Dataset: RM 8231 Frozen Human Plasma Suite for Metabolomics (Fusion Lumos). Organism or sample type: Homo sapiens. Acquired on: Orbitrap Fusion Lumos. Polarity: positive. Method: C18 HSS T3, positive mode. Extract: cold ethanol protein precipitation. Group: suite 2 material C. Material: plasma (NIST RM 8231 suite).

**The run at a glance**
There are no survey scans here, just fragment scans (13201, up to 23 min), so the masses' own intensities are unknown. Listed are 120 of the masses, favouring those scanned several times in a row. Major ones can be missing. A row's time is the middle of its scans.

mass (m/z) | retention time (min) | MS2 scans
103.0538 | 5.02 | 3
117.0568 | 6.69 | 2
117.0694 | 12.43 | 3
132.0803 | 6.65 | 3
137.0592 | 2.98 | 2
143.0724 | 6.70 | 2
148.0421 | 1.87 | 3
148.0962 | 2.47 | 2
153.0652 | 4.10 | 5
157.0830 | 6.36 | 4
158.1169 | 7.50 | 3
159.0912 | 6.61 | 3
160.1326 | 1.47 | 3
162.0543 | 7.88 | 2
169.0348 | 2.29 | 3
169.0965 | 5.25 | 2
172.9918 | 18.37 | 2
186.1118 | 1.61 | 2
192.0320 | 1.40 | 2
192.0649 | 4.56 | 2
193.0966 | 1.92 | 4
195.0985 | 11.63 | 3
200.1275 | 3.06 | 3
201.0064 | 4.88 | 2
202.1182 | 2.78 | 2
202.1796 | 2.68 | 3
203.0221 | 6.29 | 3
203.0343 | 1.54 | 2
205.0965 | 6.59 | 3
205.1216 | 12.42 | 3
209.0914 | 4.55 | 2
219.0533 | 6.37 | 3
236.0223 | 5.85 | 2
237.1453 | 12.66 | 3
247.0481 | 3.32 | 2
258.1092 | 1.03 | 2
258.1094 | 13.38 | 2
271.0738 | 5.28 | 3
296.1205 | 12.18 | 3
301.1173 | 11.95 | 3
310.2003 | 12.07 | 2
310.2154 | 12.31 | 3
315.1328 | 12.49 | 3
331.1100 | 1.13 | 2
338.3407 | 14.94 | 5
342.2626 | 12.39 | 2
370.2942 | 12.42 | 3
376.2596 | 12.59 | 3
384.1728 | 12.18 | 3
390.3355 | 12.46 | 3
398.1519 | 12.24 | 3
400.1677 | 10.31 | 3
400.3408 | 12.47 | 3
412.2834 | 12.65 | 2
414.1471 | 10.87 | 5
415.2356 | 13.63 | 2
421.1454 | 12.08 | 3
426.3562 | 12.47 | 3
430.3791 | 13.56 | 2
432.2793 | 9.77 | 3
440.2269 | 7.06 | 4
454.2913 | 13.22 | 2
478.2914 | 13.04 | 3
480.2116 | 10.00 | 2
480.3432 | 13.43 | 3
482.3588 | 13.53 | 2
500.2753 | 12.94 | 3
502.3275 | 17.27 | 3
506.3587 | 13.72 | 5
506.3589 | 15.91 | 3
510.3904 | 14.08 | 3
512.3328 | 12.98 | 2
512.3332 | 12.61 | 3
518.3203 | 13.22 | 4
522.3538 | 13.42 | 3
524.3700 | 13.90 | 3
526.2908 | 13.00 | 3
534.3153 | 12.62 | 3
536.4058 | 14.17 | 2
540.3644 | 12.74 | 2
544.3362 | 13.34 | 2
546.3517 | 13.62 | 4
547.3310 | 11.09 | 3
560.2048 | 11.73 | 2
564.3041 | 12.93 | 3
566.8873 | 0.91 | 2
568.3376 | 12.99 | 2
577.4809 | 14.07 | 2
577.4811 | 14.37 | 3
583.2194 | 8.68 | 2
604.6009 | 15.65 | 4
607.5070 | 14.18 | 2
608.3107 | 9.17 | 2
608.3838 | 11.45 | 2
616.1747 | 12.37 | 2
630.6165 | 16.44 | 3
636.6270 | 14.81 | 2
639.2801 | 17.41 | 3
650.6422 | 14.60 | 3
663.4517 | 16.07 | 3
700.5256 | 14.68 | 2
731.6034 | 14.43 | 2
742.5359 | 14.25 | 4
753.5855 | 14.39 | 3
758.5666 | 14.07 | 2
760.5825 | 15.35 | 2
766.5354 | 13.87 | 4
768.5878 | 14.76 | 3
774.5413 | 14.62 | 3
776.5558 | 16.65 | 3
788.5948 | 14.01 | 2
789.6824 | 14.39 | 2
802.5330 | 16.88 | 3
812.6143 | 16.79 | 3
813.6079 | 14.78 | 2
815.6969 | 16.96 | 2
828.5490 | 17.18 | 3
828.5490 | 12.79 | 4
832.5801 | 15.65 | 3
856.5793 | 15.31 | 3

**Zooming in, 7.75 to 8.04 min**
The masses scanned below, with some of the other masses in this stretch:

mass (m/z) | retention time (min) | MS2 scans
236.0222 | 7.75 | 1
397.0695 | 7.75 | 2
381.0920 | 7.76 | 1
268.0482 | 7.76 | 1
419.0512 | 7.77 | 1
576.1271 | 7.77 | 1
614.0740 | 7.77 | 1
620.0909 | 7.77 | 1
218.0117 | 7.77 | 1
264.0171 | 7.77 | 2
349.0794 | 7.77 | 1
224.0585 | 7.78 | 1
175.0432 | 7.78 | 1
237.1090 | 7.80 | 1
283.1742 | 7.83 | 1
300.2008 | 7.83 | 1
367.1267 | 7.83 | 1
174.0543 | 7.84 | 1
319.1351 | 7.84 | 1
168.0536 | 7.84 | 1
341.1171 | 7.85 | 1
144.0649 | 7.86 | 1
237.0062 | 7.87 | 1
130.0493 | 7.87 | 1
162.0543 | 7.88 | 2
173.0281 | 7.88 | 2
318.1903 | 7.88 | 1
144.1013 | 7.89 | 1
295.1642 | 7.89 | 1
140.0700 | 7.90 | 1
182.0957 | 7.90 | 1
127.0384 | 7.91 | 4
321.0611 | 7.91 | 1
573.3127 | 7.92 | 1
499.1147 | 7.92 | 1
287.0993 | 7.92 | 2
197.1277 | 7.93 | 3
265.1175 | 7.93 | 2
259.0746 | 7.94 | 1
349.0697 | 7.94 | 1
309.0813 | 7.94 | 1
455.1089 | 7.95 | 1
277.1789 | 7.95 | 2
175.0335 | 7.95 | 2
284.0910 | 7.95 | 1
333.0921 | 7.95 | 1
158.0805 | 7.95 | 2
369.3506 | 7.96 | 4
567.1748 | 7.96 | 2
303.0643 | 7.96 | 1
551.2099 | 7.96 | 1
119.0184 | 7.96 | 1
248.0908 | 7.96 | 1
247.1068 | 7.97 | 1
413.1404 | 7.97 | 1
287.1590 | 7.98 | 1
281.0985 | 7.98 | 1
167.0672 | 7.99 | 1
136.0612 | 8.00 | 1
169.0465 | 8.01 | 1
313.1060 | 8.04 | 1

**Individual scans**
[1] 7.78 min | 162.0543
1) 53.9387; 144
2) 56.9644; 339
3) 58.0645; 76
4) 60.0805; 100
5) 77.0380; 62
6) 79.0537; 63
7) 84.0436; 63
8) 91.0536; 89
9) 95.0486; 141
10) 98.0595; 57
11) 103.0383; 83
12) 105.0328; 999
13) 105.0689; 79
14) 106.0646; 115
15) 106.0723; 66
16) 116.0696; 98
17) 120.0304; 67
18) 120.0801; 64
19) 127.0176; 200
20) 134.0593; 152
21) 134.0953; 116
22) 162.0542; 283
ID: C9H8NO2+; most likely C9H7NO2 as [M+H]+. No structure assigned. (p = 0.82).
Structure candidates, most likely first: 7% 2-phenyloxazol-5(4H)-one, O=C1CN=C(c2ccccc2)O1 as [M+H]+; 7% Hippuric acid, O=C(O)CNC(=O)c1ccccc1 as [M+H-H2O]+; 5% N-(2-oxoethenyl)benzamide, O=C=CNC(=O)c1ccccc1 as [M+H]+; 81% none of these
Assigned peaks: 162.0542 precursor; 134.0593 C8H8NO+; 106.0646 C7H8N+; 105.0328 C7H5O+; 95.0486 C6H7O+; 91.0536 C7H7+; 79.0537 C6H7+; 77.0380 C6H5+

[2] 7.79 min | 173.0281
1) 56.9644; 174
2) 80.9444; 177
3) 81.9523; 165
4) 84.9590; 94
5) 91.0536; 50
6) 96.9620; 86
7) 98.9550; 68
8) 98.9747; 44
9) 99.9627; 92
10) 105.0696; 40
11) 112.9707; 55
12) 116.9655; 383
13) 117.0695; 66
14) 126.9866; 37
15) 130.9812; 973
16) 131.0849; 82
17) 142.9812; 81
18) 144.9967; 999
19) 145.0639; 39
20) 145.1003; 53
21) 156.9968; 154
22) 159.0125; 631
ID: Likely inorganic or metal-containing ion. This scan alone may not settle the call. (p = 0.78)

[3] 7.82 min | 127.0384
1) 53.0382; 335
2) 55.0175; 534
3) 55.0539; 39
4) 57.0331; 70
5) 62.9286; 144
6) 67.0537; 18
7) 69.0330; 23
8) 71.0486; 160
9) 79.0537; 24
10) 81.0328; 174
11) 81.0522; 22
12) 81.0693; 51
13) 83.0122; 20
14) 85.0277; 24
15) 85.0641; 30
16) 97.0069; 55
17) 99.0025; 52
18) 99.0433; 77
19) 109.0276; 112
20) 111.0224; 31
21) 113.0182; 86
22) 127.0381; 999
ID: The ion is C6H7O3+. (p = 0.99).
Assigned peaks: 127.0381 precursor; 109.0276 C6H5O2+; 99.0433 C5H7O2+; 85.0277 C4H5O2+; 81.0328 C5H5O+; 71.0486 C4H7O+; 69.0330 C4H5O+; 57.0331 C3H5O+; 55.0539 C4H7+; 55.0175 C3H3O+; 53.0382 C4H5+

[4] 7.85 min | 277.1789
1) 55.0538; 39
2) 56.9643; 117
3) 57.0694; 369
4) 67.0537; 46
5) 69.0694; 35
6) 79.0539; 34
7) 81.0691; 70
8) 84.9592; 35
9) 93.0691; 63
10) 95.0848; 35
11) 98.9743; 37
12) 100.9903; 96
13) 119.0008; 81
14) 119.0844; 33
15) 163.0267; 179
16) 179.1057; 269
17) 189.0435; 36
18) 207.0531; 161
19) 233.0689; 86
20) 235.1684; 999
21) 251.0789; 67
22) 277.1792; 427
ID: The ion is C17H25O3+. (p = 0.99).
Structure candidates for C17H24O3 [M+H]+, most likely first: 14% (2,6-ditert-butyl-4-formylphenyl) acetate, CC(=O)Oc1c(C(C)(C)C)cc(C=O)cc1C(C)(C)C; 4% (2,4-ditert-butyl-6-formylphenyl) acetate, CC(=O)Oc1c(C=O)cc(C(C)(C)C)cc1C(C)(C)C; 82% none of these
Assigned peaks: 277.1792 precursor; 235.1684 C15H23O2+; 179.1057 C11H15O2+; 93.0691 C7H9+; 81.0691 C6H9+; 67.0537 C5H7+; 57.0694 C4H9+

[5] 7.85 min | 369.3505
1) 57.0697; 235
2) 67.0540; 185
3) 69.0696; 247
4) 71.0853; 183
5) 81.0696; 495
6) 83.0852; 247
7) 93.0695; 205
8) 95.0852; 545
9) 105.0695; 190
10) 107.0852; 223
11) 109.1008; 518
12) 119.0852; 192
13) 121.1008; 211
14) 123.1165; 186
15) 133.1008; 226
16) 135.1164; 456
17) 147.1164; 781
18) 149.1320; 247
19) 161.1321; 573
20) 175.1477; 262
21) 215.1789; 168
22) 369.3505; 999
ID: The ion is C27H45+. (p = 1.00).
Structure candidates, most likely first: 18% Cholestan-3-One, CC(C)CCCC(C)C1CCC2C3CCC4CC(=O)CCC4(C)C3CCC12C as [M+H-H2O]+; 7% 5-beta-cholestan-3-beta,6-beta-diol, CC(C)CCCC(C)C1CCC2C3CC(O)C4CC(O)CCC4(C)C3CCC12C as [M+H-2H2O]+; 6% 5beta-cholestane-3alpha,7alpha-diol, CC(C)CCCC(C)C1CCC2C3C(O)CC4CC(O)CCC4(C)C3CCC12C as [M+H-2H2O]+; 6% 5alpha-Hydroxycholesterol, CC(C)CCCC(C)C1CCC2C3CCC4(O)CC(O)CCC4(C)C3CCC12C as [M+H-2H2O]+; 5% CC(C)CCCC(C)C1CCC2C3CCC4CC(O)CC(O)C4(C)C3CCC12C as [M+H-2H2O]+; 58% none of these
Assigned peaks: 369.3505 precursor; 215.1789 C16H23+; 175.1477 C13H19+; 161.1321 C12H17+; 149.1320 C11H17+; 147.1164 C11H15+; 135.1164 C10H15+; 133.1008 C10H13+; 123.1165 C9H15+; 121.1008 C9H13+; 119.0852 C9H11+; 109.1008 C8H13+; 107.0852 C8H11+; 105.0695 C8H9+; 95.0852 C7H11+; 93.0695 C7H9+; 83.0852 C6H11+; 81.0696 C6H9+; 71.0853 C5H11+; 69.0696 C5H9+; 67.0540 C5H7+; 57.0697 C4H9+

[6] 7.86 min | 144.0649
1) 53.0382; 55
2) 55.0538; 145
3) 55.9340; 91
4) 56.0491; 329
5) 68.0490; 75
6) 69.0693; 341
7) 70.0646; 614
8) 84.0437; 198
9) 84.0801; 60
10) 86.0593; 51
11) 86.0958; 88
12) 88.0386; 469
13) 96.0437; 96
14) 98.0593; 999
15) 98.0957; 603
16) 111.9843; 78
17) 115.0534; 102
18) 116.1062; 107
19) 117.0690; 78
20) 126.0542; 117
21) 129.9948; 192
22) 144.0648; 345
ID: The ion is C6H10NO3+. (p = 0.95).
Assigned peaks: 144.0648 precursor; 126.0542 C6H8NO2+; 98.0593 C5H8NO+; 96.0437 C5H6NO+; 88.0386 C3H6NO2+; 86.0593 C4H8NO+; 84.0437 C4H6NO+; 70.0646 C4H8N+; 69.0693 C5H9+; 68.0490 C4H6N+; 56.0491 C3H6N+; 55.0538 C4H7+; 53.0382 C4H5+

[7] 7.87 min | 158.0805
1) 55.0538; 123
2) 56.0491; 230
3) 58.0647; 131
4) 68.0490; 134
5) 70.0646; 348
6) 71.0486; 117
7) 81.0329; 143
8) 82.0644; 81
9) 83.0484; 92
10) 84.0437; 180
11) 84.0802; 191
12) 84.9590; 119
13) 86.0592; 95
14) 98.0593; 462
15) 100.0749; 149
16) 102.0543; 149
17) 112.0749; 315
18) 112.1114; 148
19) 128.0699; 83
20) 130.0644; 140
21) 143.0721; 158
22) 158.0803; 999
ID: The ion is C7H12NO3+. (p = 0.96).
Assigned peaks: 158.0803 precursor; 128.0699 C6H10NO2+; 112.0749 C6H10NO+; 102.0543 C4H8NO2+; 100.0749 C5H10NO+; 98.0593 C5H8NO+; 86.0592 C4H8NO+; 84.0802 C5H10N+; 84.0437 C4H6NO+; 83.0484 C5H7O+; 82.0644 C5H8N+; 81.0329 C5H5O+; 71.0486 C4H7O+; 70.0646 C4H8N+; 68.0490 C4H6N+; 58.0647 C3H8N+; 56.0491 C3H6N+; 55.0538 C4H7+

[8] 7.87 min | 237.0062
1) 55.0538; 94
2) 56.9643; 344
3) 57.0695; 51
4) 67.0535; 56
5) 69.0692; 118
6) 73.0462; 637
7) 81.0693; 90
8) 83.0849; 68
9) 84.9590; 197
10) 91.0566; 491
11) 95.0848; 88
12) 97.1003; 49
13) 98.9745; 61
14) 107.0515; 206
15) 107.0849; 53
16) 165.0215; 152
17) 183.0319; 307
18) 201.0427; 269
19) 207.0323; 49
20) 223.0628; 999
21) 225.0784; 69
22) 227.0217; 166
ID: Likely calcium adduct ion: CaC9H9O5+. (p = 0.79)

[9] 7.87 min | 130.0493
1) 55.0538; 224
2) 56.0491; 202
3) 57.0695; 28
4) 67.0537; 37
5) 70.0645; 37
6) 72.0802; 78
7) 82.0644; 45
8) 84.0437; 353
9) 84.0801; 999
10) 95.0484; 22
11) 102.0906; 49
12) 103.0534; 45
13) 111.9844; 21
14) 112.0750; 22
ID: The ion is C5H8NO3+. May be an in-source fragment.

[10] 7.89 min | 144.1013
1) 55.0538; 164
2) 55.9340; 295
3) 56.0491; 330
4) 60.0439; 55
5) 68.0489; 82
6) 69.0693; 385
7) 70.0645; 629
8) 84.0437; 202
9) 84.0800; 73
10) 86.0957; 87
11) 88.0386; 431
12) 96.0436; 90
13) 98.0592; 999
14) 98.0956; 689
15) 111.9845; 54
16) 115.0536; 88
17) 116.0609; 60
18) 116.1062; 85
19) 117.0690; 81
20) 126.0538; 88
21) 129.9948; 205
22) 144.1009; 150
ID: The ion is C7H14NO2+. (p = 0.99).
Assigned peaks: 144.1009 precursor; 116.1062 C6H14NO+; 98.0956 C6H12N+; 98.0592 C5H8NO+; 96.0436 C5H6NO+; 88.0386 C3H6NO2+; 86.0957 C5H12N+; 84.0800 C5H10N+; 84.0437 C4H6NO+; 70.0645 C4H8N+; 69.0693 C5H9+; 68.0489 C4H6N+; 60.0439 C2H6NO+; 56.0491 C3H6N+; 55.0538 C4H7+

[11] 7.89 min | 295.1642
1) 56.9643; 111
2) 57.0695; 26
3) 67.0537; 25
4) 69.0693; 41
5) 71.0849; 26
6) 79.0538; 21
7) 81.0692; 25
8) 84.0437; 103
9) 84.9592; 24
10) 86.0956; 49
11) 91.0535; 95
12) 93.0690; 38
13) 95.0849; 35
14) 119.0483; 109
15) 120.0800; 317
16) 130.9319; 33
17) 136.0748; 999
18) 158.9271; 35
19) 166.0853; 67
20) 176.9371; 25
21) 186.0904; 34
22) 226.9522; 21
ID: Level 3: C15H22N2O4 | [M+H]+ | H-Tyr-Leu-OH or isomer | C(c1ccc(O)cc1)C(N)C(=O)NC(CC(C)C)C(=O)O.
Assigned peaks: 166.0853 C9H12NO2+; 136.0748 C8H10NO+; 120.0800 C8H10N+; 119.0483 C8H7O+; 91.0535 C7H7+; 86.0956 C5H12N+; 84.0437 C4H6NO+

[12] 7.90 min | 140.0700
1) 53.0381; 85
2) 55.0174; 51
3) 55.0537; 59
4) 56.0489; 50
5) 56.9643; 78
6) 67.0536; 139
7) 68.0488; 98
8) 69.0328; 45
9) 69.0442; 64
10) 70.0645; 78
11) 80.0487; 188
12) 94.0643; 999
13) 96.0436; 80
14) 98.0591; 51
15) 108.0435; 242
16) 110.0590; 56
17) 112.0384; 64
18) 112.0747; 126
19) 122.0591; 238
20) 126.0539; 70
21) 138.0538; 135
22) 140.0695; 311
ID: The ion is C7H10NO2+. (p = 1.00).
Structure candidates, most likely first: 7% deferiprone, Cc1c(O)c(=O)ccn1C as [M+H]+; 6% 5-(hydroxymethyl)-1-methylpyrrole-2-carbaldehyde, Cn1c(C=O)ccc1CO as [M+H]+; 3% 1,4-dimethylpyridin-1-ium-2,3-diol, Cc1cc[n+](C)c(O)c1O as [M+H]+; 84% none of these
Assigned peaks: 140.0695 precursor; 126.0539 C6H8NO2+; 122.0591 C7H8NO+; 112.0747 C6H10NO+; 112.0384 C5H6NO2+; 110.0590 C6H8NO+; 108.0435 C6H6NO+; 98.0591 C5H8NO+; 96.0436 C5H6NO+; 94.0643 C6H8N+; 80.0487 C5H6N+; 70.0645 C4H8N+; 69.0328 C4H5O+; 68.0488 C4H6N+; 67.0536 C5H7+; 56.0489 C3H6N+; 55.0537 C4H7+; 55.0174 C3H3O+; 53.0381 C4H5+

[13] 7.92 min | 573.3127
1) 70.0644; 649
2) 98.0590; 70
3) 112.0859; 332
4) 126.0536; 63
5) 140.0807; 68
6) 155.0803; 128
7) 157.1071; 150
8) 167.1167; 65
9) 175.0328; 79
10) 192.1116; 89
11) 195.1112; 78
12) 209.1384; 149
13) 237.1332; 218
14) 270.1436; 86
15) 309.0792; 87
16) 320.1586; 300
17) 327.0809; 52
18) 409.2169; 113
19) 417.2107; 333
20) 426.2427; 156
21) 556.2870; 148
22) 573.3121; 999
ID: Tentatively NC(N)=NCCCC(N)C(=O)N1CCCC1C(=O)N1CCCC1C(=O)NCC(=O)NC(Cc1ccccc1)C(=O)O or a related isomer (C27H40N8O6, [M+H]+). (p = 0.62).
Assigned peaks: 573.3121 precursor; 426.2427 C18H32N7O5+; 417.2107 C21H29N4O5+; 409.2169 C18H29N6O5+; 327.0809 C14H11N6O4+; 309.0792 C10H11N7O5+•; 237.1332 C11H17N4O2+; 209.1384 C10H17N4O+; 195.1112 C10H15N2O2+; 192.1116 C10H14N3O+; 175.0328 C5H7N2O5+; 167.1167 C9H15N2O+; 157.1071 C6H13N4O+; 155.0803 C7H11N2O2+; 140.0807 C6H10N3O+; 126.0536 C6H8NO2+; 112.0859 C5H10N3+; 98.0590 C5H8NO+; 70.0644 C4H8N+

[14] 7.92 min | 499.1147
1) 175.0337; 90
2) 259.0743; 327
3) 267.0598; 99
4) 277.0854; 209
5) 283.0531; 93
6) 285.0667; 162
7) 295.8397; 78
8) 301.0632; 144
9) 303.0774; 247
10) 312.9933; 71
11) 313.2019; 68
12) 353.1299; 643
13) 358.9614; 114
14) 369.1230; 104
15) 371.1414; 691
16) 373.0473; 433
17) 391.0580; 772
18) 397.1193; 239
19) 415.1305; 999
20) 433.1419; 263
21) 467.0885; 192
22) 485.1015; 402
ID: Likely iron adduct ion: FeC17H33NO10S+. (p = 0.54)

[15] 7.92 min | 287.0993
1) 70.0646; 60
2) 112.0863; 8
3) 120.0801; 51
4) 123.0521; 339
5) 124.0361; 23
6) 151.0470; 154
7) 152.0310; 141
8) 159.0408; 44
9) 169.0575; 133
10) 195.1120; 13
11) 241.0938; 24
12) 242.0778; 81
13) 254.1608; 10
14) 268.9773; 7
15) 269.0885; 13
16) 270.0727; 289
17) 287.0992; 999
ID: Neutral formula C13H16N2O4 ([M+Na]+); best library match Phenylacetylglutamine, SMILES NC(=O)CCC(NC(=O)Cc1ccccc1)C(=O)O.
Assigned peaks: 287.0992 precursor; 270.0727 C13H13NNaO4+; 169.0575 C5H10N2NaO3+; 152.0310 C5H7NNaO3+; 151.0470 C5H8N2NaO2+; 123.0521 C4H8N2NaO+

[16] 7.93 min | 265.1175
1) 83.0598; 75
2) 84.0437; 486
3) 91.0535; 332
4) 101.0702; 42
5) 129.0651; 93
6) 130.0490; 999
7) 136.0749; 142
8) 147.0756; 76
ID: Elutes with scan 15, and together they fit one molecule, C13H16N2O4, as [M+Na]+ there and [M+H]+ here. Level 2: Phenylacetylglutamine | C13H16N2O4 | [M+H]+ | NC(=O)CCC(NC(=O)Cc1ccccc1)C(=O)O.
Assigned peaks: 147.0756 C5H11N2O3+ (*NC(CCC(N)=O)C(=O)O); 136.0749 C8H10NO+ (*NC(=O)Cc1ccccc1); 130.0490 C5H8NO3+ (*C(CCC(N)=O)C(=O)O); 129.0651 C5H9N2O2+; 101.0702 C4H9N2O+; 91.0535 C7H7+ benzyl/tropylium; 84.0437 C4H6NO+; 83.0598 C4H7N2+

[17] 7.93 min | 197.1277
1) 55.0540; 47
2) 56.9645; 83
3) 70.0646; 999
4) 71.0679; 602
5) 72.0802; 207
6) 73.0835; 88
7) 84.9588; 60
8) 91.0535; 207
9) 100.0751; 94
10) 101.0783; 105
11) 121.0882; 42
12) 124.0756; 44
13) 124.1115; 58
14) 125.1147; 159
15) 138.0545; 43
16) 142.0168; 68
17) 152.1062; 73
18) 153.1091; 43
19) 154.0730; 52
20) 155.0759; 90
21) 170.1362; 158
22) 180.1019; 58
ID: The ion is C10H17N2O2+. (p = 0.93).
Assigned peaks: 152.1062 C9H14NO+; 138.0545 C7H8NO2+; 124.1115 C8H14N+; 124.0756 C7H10NO+; 100.0751 C5H10NO+; 91.0535 C7H7+; 72.0802 C4H10N+; 70.0646 C4H8N+; 55.0540 C4H7+

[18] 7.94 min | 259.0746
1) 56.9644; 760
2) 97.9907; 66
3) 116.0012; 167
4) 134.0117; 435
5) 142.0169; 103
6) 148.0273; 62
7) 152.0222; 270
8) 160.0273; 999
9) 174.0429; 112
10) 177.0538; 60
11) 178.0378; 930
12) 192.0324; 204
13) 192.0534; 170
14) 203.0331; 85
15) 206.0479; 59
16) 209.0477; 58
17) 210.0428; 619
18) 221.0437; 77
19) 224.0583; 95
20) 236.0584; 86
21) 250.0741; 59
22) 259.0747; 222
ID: Likely calcium adduct ion: CaC12H15N2O2+. (p = 0.90)

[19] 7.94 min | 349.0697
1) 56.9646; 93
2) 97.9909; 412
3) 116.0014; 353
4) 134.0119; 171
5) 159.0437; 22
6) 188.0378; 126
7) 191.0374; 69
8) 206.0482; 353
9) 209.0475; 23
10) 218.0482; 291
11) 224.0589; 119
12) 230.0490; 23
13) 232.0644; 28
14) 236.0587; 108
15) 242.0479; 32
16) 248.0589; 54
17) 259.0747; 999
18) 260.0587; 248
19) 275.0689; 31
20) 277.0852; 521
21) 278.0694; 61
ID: Likely calcium adduct ion: CaC14H17N2O6+. (p = 0.61)

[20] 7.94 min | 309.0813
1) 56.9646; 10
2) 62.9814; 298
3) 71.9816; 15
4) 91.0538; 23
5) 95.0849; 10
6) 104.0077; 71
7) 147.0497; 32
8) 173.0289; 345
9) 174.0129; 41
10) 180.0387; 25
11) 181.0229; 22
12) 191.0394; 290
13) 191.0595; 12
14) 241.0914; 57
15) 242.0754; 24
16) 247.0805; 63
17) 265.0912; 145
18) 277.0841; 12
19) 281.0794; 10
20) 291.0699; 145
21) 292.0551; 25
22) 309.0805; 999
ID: Comes out with scan 15, and together they fit one molecule, C13H16N2O4, as [M+Na]+ there and [M+2Na-H]+ here. From this scan alone: Neutral losses: H2O to 291.0699, CO2 to 265.0912. Fragments with one fitting formula: 91.0538 C7H7+. No confident formula. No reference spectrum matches.

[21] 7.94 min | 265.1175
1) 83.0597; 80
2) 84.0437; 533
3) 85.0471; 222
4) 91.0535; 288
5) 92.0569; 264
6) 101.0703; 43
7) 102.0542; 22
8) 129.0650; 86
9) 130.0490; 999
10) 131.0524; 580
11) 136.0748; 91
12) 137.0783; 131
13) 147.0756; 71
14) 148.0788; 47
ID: Elutes with scan 15, and together they fit one molecule, C13H16N2O4, as [M+Na]+ there and [M+H]+ here. [M+H]+ of C13H16N2O4: Phenylacetylglutamine, NC(=O)CCC(NC(=O)Cc1ccccc1)C(=O)O. (p = 1.00). Class: Carboxylic acids and derivatives.
Structure candidates for C13H16N2O4 [M+H]+, most likely first: 100% Phenylacetylglutamine, NC(=O)CCC(NC(=O)Cc1ccccc1)C(=O)O; 0% none of these
Assigned peaks: 147.0756 C5H11N2O3+ (*NC(CCC(N)=O)C(=O)O); 136.0748 C8H10NO+ (*NC(=O)Cc1ccccc1); 130.0490 C5H8NO3+ (*C(CCC(N)=O)C(=O)O); 129.0650 C5H9N2O2+; 101.0703 C4H9N2O+; 91.0535 C7H7+ benzyl/tropylium; 84.0437 C4H6NO+; 83.0597 C4H7N2+

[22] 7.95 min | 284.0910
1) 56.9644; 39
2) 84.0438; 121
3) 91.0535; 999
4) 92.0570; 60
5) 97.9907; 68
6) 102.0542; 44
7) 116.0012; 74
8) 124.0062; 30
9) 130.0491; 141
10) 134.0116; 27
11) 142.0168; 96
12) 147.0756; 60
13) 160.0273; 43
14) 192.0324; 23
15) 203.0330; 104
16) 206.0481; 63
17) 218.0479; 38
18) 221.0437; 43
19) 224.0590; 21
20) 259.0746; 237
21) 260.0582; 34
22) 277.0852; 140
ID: Fragments with one fitting formula: 147.0756 C5H11N2O3+, 130.0491 C5H8NO3+, 91.0535 C7H7+, 84.0438 C4H6NO+. Possible markers: 91.0535 (benzyl or tropylium). Candidate ion formulas, none certain: C16H14NO4+, score 0.45. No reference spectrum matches.

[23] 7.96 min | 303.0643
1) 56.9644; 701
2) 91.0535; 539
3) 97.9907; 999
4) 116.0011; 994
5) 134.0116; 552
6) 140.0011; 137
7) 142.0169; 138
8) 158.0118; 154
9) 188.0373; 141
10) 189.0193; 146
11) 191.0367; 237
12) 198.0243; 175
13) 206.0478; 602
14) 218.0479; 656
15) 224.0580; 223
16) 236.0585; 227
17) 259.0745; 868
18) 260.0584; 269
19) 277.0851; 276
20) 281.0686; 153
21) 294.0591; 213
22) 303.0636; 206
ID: Neutral losses: HNCO to 260.0584, CO2 to 259.0745. Fragments with one fitting formula: 91.0535 C7H7+. Possible markers: 91.0535 (benzyl or tropylium). Candidate ion formulas, none certain: C13H17Cl2N2O2+, score 0.11. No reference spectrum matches.

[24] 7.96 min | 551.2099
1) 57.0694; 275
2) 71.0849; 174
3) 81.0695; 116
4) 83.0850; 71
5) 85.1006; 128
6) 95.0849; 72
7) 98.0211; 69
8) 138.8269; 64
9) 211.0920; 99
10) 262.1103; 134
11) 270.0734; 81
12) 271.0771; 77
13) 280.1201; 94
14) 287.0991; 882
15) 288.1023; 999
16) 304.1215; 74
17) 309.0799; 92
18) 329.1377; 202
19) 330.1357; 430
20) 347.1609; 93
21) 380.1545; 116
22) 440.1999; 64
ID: Comes out with scan 15, and the two masses fit one molecule, C13H16N2O4, as [M+Na]+ there and [2M+Na]+ here. The ion is then C26H32N4NaO8+.
Assigned peaks: 380.1545 C19H23N3NaO4+; 347.1609 C23H23O3+; 329.1377 C20H17N4O+; 287.0991 C13H16N2NaO4+; 271.0771 C10H16NaO7+; 270.0734 C15H12NO4+; 211.0920 C9H16NaO4+; 98.0211 C2H5NNaO2+; 95.0849 C7H11+; 85.1006 C6H13+; 83.0850 C6H11+; 81.0695 C6H9+; 71.0849 C5H11+; 57.0694 C4H9+

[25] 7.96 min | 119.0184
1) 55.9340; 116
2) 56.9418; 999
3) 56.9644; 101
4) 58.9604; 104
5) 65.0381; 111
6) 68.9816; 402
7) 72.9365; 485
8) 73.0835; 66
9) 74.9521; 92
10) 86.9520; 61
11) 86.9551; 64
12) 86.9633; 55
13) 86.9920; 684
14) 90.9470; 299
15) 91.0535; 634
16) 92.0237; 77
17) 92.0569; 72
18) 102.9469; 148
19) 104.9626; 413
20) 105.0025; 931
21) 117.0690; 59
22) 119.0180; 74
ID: Likely inorganic or metal-containing ion. (p = 0.80)

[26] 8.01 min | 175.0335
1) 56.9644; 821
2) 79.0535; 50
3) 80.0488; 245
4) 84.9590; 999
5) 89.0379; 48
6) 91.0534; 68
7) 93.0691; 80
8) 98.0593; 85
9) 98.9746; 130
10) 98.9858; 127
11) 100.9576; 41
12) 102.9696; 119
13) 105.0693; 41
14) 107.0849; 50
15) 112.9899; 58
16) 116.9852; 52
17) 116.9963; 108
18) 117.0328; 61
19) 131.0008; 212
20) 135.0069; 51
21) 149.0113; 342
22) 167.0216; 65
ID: Likely calcium adduct ion: CaC5H13NOS+. (p = 0.55)

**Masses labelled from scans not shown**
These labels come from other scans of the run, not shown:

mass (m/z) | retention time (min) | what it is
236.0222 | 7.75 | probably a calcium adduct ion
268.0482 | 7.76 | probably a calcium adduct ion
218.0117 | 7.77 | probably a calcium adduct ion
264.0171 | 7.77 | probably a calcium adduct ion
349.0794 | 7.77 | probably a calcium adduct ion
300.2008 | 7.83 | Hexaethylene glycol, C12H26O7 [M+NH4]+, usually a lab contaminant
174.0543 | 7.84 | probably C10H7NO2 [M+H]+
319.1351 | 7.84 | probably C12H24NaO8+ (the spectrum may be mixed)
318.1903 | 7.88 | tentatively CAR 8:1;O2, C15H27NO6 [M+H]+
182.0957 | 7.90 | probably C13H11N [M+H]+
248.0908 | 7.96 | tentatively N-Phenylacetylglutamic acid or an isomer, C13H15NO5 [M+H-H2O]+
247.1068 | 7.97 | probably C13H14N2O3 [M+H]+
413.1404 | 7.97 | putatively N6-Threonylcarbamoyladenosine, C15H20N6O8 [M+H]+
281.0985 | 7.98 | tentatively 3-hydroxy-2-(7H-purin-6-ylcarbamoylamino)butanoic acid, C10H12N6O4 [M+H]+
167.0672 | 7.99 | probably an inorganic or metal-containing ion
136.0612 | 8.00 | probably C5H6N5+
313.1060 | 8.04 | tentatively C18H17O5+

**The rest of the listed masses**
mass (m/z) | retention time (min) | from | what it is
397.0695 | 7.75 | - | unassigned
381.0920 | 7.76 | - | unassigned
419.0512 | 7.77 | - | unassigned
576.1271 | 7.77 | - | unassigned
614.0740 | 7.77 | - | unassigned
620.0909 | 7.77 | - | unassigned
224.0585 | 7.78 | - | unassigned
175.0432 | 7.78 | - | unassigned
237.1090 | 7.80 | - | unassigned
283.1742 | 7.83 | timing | probably [M+H]+ of the molecule that gives 300.2008 (Hexaethylene glycol), usually a lab contaminant
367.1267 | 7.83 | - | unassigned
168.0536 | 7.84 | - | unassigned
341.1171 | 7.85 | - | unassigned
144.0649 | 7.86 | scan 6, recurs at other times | C6H10NO3+ (perhaps background, or a peak's tail)
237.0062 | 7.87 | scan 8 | probably a calcium adduct ion
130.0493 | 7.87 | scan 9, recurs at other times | probably C5H8NO3+ (perhaps background, or a peak's tail)
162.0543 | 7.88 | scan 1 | probably C9H7NO2 [M+H]+
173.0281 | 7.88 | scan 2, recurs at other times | probably an inorganic or metal-containing ion (perhaps background, or a peak's tail)
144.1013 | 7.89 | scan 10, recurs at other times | C7H14NO2+ (perhaps background, or a peak's tail)
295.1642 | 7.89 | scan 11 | tentatively H-Tyr-Leu-OH or an isomer, C15H22N2O4 [M+H]+
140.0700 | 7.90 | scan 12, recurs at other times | C7H10NO2+ (perhaps background, or a peak's tail)
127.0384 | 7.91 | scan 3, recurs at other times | C6H7O3+ (perhaps background, or a peak's tail)
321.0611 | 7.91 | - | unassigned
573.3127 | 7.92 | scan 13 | tentatively NC(N)=NCCCC(N)C(=O)N1CCCC1C(=O)N1CCCC1C(=O)NCC(=O)NC(Cc1ccccc1)C(=O)O or an isomer, C27H40N8O6 [M+H]+
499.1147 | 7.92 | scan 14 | probably an iron adduct ion
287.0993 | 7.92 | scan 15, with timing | probably [M+Na]+ of the molecule that gives 265.1175 (putatively Phenylacetylglutamine)
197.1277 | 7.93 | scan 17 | C10H17N2O2+
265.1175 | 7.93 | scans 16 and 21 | putatively Phenylacetylglutamine, C13H16N2O4 [M+H]+
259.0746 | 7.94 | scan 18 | probably a calcium adduct ion
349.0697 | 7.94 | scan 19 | probably a calcium adduct ion
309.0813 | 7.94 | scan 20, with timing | probably [M+2Na-H]+ of the molecule that gives 265.1175 (putatively Phenylacetylglutamine)
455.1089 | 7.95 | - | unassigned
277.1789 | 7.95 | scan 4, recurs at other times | C17H25O3+ (perhaps background, or a peak's tail)
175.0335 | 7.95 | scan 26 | probably a calcium adduct ion
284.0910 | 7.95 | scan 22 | unassigned
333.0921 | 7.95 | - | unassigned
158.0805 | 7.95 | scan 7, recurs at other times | C7H12NO3+ (perhaps background, or a peak's tail)
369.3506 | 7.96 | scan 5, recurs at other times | C27H45+ (perhaps background, or a peak's tail)
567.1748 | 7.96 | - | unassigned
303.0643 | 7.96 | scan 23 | unassigned
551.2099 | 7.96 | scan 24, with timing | probably [2M+Na]+ of the molecule that gives 265.1175 (putatively Phenylacetylglutamine)
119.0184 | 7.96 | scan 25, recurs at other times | probably an inorganic or metal-containing ion (perhaps background, or a peak's tail)
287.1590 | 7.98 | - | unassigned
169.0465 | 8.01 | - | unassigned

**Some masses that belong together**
- At 7.83 min, 2 masses probably come from one molecule, Hexaethylene glycol (C12H26O7), usually a lab contaminant: 300.2008 [M+NH4]+ and 283.1742 [M+H]+.
- At 7.93 min, 4 masses probably come from one molecule, putatively Phenylacetylglutamine (C13H16N2O4): 265.1175 [M+H]+, 287.0993 [M+Na]+, 309.0813 [M+2Na-H]+ and 551.2099 [2M+Na]+.